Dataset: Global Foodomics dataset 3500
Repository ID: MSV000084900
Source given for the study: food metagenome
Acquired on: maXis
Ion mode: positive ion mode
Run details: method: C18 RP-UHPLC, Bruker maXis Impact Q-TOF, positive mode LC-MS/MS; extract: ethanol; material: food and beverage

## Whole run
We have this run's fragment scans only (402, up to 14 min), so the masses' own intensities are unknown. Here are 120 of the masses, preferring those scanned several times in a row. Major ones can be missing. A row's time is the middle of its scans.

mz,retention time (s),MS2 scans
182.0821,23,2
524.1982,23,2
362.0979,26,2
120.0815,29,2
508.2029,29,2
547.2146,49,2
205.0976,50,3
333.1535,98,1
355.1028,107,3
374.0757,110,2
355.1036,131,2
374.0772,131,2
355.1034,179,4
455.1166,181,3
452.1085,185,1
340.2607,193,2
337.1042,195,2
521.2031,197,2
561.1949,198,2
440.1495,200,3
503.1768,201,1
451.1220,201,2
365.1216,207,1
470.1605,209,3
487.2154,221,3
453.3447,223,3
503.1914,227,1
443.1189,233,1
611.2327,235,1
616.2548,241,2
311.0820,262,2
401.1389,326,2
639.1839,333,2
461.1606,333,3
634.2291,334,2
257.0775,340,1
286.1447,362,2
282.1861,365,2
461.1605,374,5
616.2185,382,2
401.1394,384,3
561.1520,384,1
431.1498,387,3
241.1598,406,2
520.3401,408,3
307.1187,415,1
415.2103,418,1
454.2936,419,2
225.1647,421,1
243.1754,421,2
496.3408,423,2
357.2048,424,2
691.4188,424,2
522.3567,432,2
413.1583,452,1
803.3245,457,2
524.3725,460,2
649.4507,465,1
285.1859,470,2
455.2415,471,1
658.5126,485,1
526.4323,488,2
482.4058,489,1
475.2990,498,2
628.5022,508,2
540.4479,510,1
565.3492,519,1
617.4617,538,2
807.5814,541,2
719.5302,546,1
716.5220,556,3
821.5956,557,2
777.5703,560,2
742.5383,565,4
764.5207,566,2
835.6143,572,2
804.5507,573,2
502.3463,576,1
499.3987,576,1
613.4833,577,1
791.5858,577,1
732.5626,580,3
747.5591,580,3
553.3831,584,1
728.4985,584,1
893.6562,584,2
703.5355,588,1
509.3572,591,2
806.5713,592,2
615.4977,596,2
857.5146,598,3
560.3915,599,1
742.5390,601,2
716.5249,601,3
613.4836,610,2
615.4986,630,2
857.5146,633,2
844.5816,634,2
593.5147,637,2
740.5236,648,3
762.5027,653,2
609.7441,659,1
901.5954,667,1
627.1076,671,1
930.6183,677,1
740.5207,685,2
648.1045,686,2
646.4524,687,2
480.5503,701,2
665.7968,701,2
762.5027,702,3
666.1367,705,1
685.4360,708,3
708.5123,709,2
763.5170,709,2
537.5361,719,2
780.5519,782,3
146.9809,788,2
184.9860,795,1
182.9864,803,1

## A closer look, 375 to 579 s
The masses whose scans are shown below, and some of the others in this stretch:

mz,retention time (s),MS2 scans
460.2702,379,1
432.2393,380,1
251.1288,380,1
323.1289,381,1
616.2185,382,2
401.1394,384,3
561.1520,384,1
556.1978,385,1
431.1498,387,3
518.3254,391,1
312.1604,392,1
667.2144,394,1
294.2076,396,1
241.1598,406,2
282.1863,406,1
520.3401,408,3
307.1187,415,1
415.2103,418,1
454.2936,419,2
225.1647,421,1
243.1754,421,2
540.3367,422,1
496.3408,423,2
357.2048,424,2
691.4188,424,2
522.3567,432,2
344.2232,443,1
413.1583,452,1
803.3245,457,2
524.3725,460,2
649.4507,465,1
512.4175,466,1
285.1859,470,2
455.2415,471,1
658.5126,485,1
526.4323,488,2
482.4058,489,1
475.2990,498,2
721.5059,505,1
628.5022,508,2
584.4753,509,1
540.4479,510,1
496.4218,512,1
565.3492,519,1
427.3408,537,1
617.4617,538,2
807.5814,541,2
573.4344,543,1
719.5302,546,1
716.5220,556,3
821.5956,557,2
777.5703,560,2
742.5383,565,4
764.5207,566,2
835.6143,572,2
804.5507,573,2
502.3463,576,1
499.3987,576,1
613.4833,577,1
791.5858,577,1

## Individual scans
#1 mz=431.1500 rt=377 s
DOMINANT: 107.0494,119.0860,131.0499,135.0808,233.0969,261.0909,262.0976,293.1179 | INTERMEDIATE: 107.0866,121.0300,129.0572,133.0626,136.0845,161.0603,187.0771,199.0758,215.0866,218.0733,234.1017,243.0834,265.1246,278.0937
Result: Ion C26H23O6+, likely [M+H]+ of C26H22O6; structure open. (p = 0.76).
Peaks: 107.0494 C7H7O+; 107.0866 C8H11+; 119.0860 C9H11+; 131.0499 C9H7O+; 135.0808 C9H11O+; 161.0603 C10H9O2+; 187.0771 C12H11O2+; 199.0758 C13H11O2+; 215.0866 C17H11+; 233.0969 C17H13O+; 261.0909 C18H13O2+; 265.1246 C18H17O2+; 278.0937 C18H14O3+•; 293.1179 C19H17O3+

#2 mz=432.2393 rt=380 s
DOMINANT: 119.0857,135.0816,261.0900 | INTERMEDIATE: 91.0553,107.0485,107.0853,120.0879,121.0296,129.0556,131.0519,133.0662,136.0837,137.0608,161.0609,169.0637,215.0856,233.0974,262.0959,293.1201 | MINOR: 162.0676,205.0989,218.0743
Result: Small ions: 135.0816 C9H11O+, 129.0556 C6H9O3+, 119.0857 C9H11+, 107.0853 C8H11+, 91.0553 C7H7+.

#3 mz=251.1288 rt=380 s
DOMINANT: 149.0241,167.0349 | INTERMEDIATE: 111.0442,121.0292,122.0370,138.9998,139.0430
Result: Ion C14H19O4+, likely [M+H]+ of C14H18O4; structure open. (p = 0.97).
Peaks: 111.0442 C6H7O2+; 121.0292 C7H5O2+; 122.0370 C7H6O2+•; 149.0241 C8H5O3+; 167.0349 C8H7O4+ loss of C6H12

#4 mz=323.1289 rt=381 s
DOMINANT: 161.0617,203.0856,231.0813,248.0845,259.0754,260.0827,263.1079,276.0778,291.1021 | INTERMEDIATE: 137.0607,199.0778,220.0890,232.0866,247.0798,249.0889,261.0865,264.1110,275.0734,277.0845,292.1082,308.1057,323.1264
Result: Level 3: related to the [M+H]+ ion of Terphenyllin, COc1cc(-c2ccc(O)cc2)c(OC)c(O)c1-c1ccc(O)cc1, with -O (-15.9949 Da). Ion C20H19O4+, neutral C20H18O4. The scaffold is a hypothesis.
Peaks: 203.0856 C16H11+; 220.0890 C16H12O+•; 231.0813 C17H11O+ loss of C3H8O3; 248.0845 C17H12O2+•; 259.0754 C18H11O2+; 263.1079 C18H15O2+ loss of C2H4O2; 276.0778 C18H12O3+•; 291.1021 C19H15O3+ loss of CH4O; 308.1057 C19H16O4+•; 323.1264 C20H19O4+ (precursor)

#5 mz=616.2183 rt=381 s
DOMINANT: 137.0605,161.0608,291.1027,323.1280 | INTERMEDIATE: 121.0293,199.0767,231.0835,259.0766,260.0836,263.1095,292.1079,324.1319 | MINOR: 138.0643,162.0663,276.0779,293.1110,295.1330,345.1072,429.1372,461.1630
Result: Likely Quiquesetinerviusin a, COc1cc(C2Oc3c(OC)cc(C=CCOC(=O)c4ccc(O)cc4)cc3C2COC(=O)c2ccc(O)cc2)ccc1O (C34H30O10, [M+NH4]+). (p = 0.75).
Structure candidates for C34H30O10 [M+NH4]+, most likely first: Quiquesetinerviusin a, COc1cc(C2Oc3c(OC)cc(C=CCOC(=O)c4ccc(O)cc4)cc3C2COC(=O)c2ccc(O)cc2)ccc1O (0.75); other (0.25)
Peaks: 121.0293 C7H5O2+; 137.0605 C8H9O2+; 161.0608 C10H9O2+; 199.0767 C13H11O2+; 259.0766 C18H11O2+; 291.1027 C19H15O3+; 323.1280 C20H19O4+

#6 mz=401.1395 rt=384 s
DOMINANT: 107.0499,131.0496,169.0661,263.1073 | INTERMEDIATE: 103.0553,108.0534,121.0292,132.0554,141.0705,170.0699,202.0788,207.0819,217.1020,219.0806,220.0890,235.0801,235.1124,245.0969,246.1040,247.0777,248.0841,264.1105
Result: Tentative composition C25H21O5+. (p = 0.69).
Peaks: 103.0553 C8H7+; 107.0499 C7H7O+; 121.0292 C7H5O2+; 131.0496 C9H7O+; 141.0705 C11H9+; 169.0661 C12H9O+; 207.0819 C15H11O+; 217.1020 C17H13+; 219.0806 C16H11O+; 220.0890 C16H12O+•; 235.1124 C17H15O+; 245.0969 C18H13O+; 247.0777 C17H11O2+; 248.0841 C17H12O2+•; 263.1073 C18H15O2+

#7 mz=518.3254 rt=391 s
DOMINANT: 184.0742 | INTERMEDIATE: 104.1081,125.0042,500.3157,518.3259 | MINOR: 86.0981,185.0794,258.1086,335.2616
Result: [M+H]+ of LPC 18:3, C26H48NO7P (rule-based lipid annotation).
Peaks: 104.1081 C5H14NO+; 184.0742 C5H15NO4P+; 500.3157 C26H47NO6P+ loss of H2O; 518.3259 C26H49NO7P+ (precursor)

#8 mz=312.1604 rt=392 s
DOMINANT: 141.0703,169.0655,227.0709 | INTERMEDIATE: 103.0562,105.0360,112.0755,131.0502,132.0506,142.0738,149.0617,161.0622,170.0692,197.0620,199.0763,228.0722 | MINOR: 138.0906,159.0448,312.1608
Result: The ion is C19H22NO3+. (p = 1.00). Likely class: Benzodioxoles.
Peaks: 112.0755 C6H10NO+; 131.0502 C9H7O+; 141.0703 C11H9+; 159.0448 C10H7O2+; 169.0655 C12H9O+; 199.0763 C13H11O2+; 227.0709 C14H11O3+ loss of C5H11N; 312.1608 C19H22NO3+ (precursor)

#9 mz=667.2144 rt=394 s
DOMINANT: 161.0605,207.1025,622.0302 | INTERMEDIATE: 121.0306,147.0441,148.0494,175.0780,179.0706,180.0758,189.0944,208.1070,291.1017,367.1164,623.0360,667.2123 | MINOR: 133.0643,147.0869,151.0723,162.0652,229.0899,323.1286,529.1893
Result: Ion C36H36NaO11+, likely [M+Na]+ of C36H36O11; structure open. (p = 0.82).
Structure candidates for C36H36O11 [M+Na]+, most likely first: Quiquesetinerviusin c, CCOC(c1ccc(O)c(OC)c1)C(COC(=O)c1ccc(O)cc1)Oc1ccc(C=CCOC(=O)c2ccc(O)cc2)cc1OC (0.45); other (0.55)
Peaks: 147.0441 C9H7O2+; 161.0605 C10H9O2+; 179.0706 C10H11O3+; 207.1025 C12H15O3+; 367.1164 C19H20NaO6+; 667.2123 C36H36NaO11+ (precursor)

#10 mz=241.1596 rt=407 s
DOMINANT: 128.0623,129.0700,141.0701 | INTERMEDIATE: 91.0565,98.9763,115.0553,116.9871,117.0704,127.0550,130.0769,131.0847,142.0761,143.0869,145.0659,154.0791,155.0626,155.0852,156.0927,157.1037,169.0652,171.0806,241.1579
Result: Candidate ion formulas, none certain: C17H21O+, score 0.93. If C17H21O+: assigned product ions: 171.0806 C12H11O+, 169.0652 C12H9O+, 145.0659 C10H9O+, 143.0869 C11H11+, 141.0701 C11H9+, 129.0700 C10H9+, 127.0550 C10H7+, 117.0704 C9H9+, 115.0553 C9H7+.

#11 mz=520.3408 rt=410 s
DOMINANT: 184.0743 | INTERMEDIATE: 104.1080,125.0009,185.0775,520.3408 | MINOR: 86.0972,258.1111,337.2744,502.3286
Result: Fragments are those of a lysophosphatidylcholine. Mass fits LPC 18:2, C26H50NO7P, as [M+H]+.
Peaks: 104.1080 C5H14NO+; 125.0009 C2H6O4P+; 184.0743 C5H15NO4P+; 520.3408 C26H51NO7P+ (precursor)

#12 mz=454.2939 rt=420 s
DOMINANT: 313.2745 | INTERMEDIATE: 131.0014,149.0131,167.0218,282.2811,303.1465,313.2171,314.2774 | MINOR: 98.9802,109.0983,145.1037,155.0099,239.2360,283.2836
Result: Level 3: LPE 16:0 | C21H44NO7P | [M+H]+.
Peaks: 282.2811 C18H36NO+; 313.2171 C14H34O5P+; 313.2745 C19H37O3+

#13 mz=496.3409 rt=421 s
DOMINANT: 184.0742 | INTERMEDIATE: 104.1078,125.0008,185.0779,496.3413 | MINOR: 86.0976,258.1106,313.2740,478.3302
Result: Fragments are those of a lysophosphatidylcholine. Mass fits LPC 16:0, C24H50NO7P, as [M+H]+.
Peaks: 104.1078 C5H14NO+; 125.0008 C2H6O4P+; 184.0742 C5H15NO4P+; 313.2740 C19H37O3+; 496.3413 C24H51NO7P+ (precursor)

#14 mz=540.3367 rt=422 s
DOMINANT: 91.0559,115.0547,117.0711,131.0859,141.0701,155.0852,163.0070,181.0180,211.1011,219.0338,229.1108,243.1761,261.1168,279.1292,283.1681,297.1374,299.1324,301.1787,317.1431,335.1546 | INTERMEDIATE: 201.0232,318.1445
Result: Small ions: 141.0701 C11H9+, 131.0859 C10H11+, 117.0711 C9H9+, 115.0547 C9H7+.

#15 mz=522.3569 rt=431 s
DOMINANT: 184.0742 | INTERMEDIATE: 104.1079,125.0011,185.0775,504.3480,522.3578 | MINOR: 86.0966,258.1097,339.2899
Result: LPC 18:1, C26H52NO7P, [M+H]+; lysophosphatidylcholine by its class-specific fragments.
Peaks: 104.1079 C5H14NO+; 125.0011 C2H6O4P+; 184.0742 C5H15NO4P+; 339.2899 C21H39O3+; 504.3480 C26H51NO6P+ loss of H2O; 522.3578 C26H53NO7P+ (precursor)

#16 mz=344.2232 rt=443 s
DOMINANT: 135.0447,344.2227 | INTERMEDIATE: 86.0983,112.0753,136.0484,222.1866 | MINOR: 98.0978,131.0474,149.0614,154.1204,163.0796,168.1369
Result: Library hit: Piperolein B; C21H29NO3; [M+H]+; N1(C(=O)CCCCCCC=Cc2ccc3c(c2)OCO3)CCCCC1.
Peaks: 98.0978 C6H12N+; 112.0753 C6H10NO+ from *C(=O)N1CCCCC1; 135.0447 C8H7O2+; 222.1866 C14H24NO+ from *C=CCCCCCCC(=O)N1CCCCC1; 344.2227 C21H30NO3+ (precursor)

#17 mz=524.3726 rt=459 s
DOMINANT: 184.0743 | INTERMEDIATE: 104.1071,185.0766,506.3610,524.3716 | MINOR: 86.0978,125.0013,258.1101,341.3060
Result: lysophosphatidylcholine; LPC 18:0; C26H54NO7P; [M+H]+.
Peaks: 104.1071 C5H14NO+; 125.0013 C2H6O4P+; 184.0743 C5H15NO4P+; 506.3610 C26H53NO6P+ loss of H2O; 524.3716 C26H55NO7P+ (precursor)

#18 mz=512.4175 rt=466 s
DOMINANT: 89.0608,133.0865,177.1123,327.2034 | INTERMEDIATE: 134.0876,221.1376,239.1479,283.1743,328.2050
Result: Ion C26H58NO8+, likely [M+NH4]+ of C26H54O8; structure open. (p = 0.93).
Structure candidates for C26H54O8 [M+NH4]+, most likely first: Dodecylheptaglycol, CCCCCCCCCCCCOCCOCCOCCOCCOCCOCCOCCO (0.38); CCCCCCCCCCC(C)OCCOCCOCCOCCOCCOCCOCCO (in silico) (0.04); CCCCCCCC(CCCC)OCCOCCOCCOCCOCCOCCOCCO (0.04); other (0.54)
Peaks: 89.0608 C4H9O2+; 133.0865 C6H13O3+; 177.1123 C8H17O4+; 327.2034 C14H31O8+

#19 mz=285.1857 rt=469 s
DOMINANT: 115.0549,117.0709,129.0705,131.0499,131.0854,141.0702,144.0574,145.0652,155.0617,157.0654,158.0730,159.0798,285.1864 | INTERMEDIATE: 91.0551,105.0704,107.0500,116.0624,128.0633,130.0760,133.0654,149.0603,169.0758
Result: The ion is C19H25O2+. (p = 1.00).
Peaks: 91.0551 C7H7+; 105.0704 C8H9+; 107.0500 C7H7O+; 115.0549 C9H7+; 116.0624 C9H8+•; 117.0709 C9H9+; 128.0633 C10H8+•; 129.0705 C10H9+; 131.0499 C9H7O+; 131.0854 C10H11+; 133.0654 C9H9O+; 141.0702 C11H9+; 144.0574 C10H8O+•; 145.0652 C10H9O+; 149.0603 C9H9O2+; 157.0654 C11H9O+; 158.0730 C11H10O+•; 285.1864 C19H25O2+ (precursor)

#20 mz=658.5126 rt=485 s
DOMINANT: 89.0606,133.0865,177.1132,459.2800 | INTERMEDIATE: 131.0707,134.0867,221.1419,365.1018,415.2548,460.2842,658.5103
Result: Ion C33H72NO11+, likely [M+NH4]+ of C33H68O11; structure open. (p = 0.92). Likely class: Organooxygen compounds.
Structure candidates for C33H68O11 [M+NH4]+, most likely first: CCCCCCCCCCCC(C)OCCOCCOCCOCCOCCOCCOCCOCCOCCOCCO (0.13); C13-Alcohol-10-ethoxylate, CCCCCCCCCCCCCOCCOCCOCCOCCOCCOCCOCCOCCOCCOCCO (0.11); other (0.76)
Peaks: 89.0606 C4H9O2+; 131.0707 C6H11O3+; 133.0865 C6H13O3+; 177.1132 C8H17O4+; 221.1419 C13H19NO2+•; 415.2548 C18H39O10+; 459.2800 C20H43O11+; 658.5103 C33H72NO11+ (precursor)

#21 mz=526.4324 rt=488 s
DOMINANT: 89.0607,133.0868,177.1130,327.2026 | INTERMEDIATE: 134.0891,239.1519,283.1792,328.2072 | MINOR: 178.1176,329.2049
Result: Ion C27H60NO8+, likely [M+NH4]+ of C27H56O8; structure open. (p = 0.97).
Structure candidates for C27H56O8 [M+NH4]+, most likely first: CCCCCCCCCCCCCOCCOCCOCCOCCOCCOCCOCCO (0.19); CCCCCCCCCCCC(C)OCCOCCOCCOCCOCCOCCOCCO (in silico) (0.10); other (0.71)
Peaks: 327.2026 C14H31O8+

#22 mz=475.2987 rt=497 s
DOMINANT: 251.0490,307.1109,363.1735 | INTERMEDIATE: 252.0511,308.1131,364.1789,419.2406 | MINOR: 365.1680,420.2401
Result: Ion C28H44O4P+, likely [M+H]+ of C28H43O4P; structure open. (p = 0.90). Likely class: Organic phosphoric acids and derivatives.
Peaks: 307.1109 C16H20O4P+; 363.1735 C20H28O4P+

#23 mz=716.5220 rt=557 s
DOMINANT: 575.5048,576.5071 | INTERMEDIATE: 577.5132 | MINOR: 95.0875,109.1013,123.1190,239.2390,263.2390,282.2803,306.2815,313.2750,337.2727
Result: phosphatidylethanolamine; PE 34:2; C39H74NO8P; [M+H]+.
Peaks: 239.2390 C16H31O+; 306.2815 C20H36NO+; 575.5048 C37H67O4+

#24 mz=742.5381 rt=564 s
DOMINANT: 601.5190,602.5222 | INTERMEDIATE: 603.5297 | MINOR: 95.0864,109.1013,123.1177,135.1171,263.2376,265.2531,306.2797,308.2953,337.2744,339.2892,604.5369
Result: PE 36:3, C41H76NO8P, [M+H]+; phosphatidylethanolamine by its class-specific fragments.
Peaks: 263.2376 C18H31O+; 265.2531 C18H33O+; 308.2953 C20H38NO+; 601.5190 C39H69O4+

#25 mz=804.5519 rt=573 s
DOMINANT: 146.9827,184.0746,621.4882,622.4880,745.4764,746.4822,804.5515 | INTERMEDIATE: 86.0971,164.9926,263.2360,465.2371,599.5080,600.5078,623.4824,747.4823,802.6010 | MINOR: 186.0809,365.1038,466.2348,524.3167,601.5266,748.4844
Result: The ion is C44H80NNaO8P+. (p = 0.98). Likely class: Glycerophospholipids.
Peaks: 86.0971 C5H12N+; 146.9827 C2H5NaO4P+; 164.9926 C2H7NaO5P+; 263.2360 C16H32NaO+; 599.5080 C39H67O4+; 804.5515 C44H80NNaO8P+ (precursor)

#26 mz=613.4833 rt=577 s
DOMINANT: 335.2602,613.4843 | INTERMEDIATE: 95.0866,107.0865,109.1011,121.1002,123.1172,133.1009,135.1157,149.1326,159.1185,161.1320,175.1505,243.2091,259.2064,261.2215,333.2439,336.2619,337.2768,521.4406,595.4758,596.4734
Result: Ion C39H65O5+, likely [M+H]+ of C39H64O5; structure open. (p = 0.93). Likely class: Glycerolipids.
Peaks: 95.0866 C7H11+; 107.0865 C8H11+; 109.1011 C8H13+; 123.1172 C9H15+; 133.1009 C10H13+; 149.1326 C11H17+; 259.2064 C18H27O+; 261.2215 C18H29O+; 333.2439 C21H33O3+; 335.2602 C21H35O3+; 337.2768 C21H37O3+; 521.4406 C36H57O2+ loss of C3H8O3; 595.4758 C39H63O4+ loss of H2O; 613.4843 C39H65O5+ (precursor)

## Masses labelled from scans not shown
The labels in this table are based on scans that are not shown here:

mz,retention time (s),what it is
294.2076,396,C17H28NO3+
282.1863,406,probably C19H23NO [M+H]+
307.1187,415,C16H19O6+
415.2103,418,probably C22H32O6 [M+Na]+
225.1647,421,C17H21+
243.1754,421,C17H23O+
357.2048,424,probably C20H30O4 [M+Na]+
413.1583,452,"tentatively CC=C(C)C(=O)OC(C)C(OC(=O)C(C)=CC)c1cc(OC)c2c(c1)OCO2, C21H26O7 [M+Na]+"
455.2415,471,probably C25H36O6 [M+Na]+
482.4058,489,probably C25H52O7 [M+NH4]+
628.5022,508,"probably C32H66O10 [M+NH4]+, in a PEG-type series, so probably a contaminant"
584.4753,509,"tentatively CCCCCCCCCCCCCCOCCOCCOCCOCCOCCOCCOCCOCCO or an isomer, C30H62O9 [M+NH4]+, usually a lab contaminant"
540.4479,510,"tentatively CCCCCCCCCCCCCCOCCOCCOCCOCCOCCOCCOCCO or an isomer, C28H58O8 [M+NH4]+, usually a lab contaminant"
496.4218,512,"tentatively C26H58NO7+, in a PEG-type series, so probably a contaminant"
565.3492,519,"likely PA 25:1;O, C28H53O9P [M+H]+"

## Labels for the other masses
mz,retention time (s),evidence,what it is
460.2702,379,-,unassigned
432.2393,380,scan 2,unassigned
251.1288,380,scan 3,probably C14H18O4 [M+H]+
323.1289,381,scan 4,probably C20H18O4 [M+H]+
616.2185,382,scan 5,"likely Quiquesetinerviusin a, C34H30O10 [M+NH4]+"
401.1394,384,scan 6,tentatively C25H21O5+
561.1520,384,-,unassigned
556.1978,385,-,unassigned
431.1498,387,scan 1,probably C26H22O6 [M+H]+
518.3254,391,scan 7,"LPC 18:3, C26H48NO7P [M+H]+"
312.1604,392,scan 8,C19H22NO3+
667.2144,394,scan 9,probably C36H36O11 [M+Na]+
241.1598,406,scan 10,unassigned
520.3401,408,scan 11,"LPC 18:2, C26H50NO7P [M+H]+"
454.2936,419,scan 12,"LPE 16:0, C21H44NO7P [M+H]+"
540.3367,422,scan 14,unassigned
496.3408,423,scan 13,"LPC 16:0, C24H50NO7P [M+H]+"
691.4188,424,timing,probably [2M+Na]+ of the molecule that gives 357.2048 (C20H30O4)
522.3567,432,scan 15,"LPC 18:1, C26H52NO7P [M+H]+"
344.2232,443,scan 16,"putatively Piperolein B, C21H29NO3 [M+H]+"
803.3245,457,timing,probably [2M+Na]+ of the molecule that gives 413.1583 (C21H26O7)
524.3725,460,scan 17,"LPC 18:0, C26H54NO7P [M+H]+"
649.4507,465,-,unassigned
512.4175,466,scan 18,probably C26H54O8 [M+NH4]+
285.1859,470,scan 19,C19H25O2+
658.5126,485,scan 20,probably C33H68O11 [M+NH4]+
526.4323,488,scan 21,probably C27H56O8 [M+NH4]+
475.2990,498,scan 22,probably C28H43O4P [M+H]+
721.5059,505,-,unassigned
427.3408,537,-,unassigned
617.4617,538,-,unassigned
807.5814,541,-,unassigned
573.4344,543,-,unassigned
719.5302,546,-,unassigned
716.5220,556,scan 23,"PE 34:2, C39H74NO8P [M+H]+"
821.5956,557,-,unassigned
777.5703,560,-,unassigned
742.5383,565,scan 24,"PE 36:3, C41H76NO8P [M+H]+"
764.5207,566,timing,probably [M+Na]+ of the molecule that gives 742.5383 (PE 36:3)
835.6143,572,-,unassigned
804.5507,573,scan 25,C44H80NNaO8P+
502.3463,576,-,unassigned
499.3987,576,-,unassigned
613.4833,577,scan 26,probably C39H64O5 [M+H]+
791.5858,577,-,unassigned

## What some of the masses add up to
- At 424 s, 2 masses probably come from one molecule, C20H30O4: 357.2048 [M+Na]+ and 691.4188 [2M+Na]+.
- At 452 s, 2 masses probably come from one molecule, tentatively CC=C(C)C(=O)OC(C)C(OC(=O)C(C)=CC)c1cc(OC)c2c(c1)OCO2 (C21H26O7): 413.1583 [M+Na]+ and 803.3245 [2M+Na]+.
- At 565 s, 2 masses probably come from one molecule, PE 36:3 (C41H76NO8P): 742.5383 [M+H]+ and 764.5207 [M+Na]+.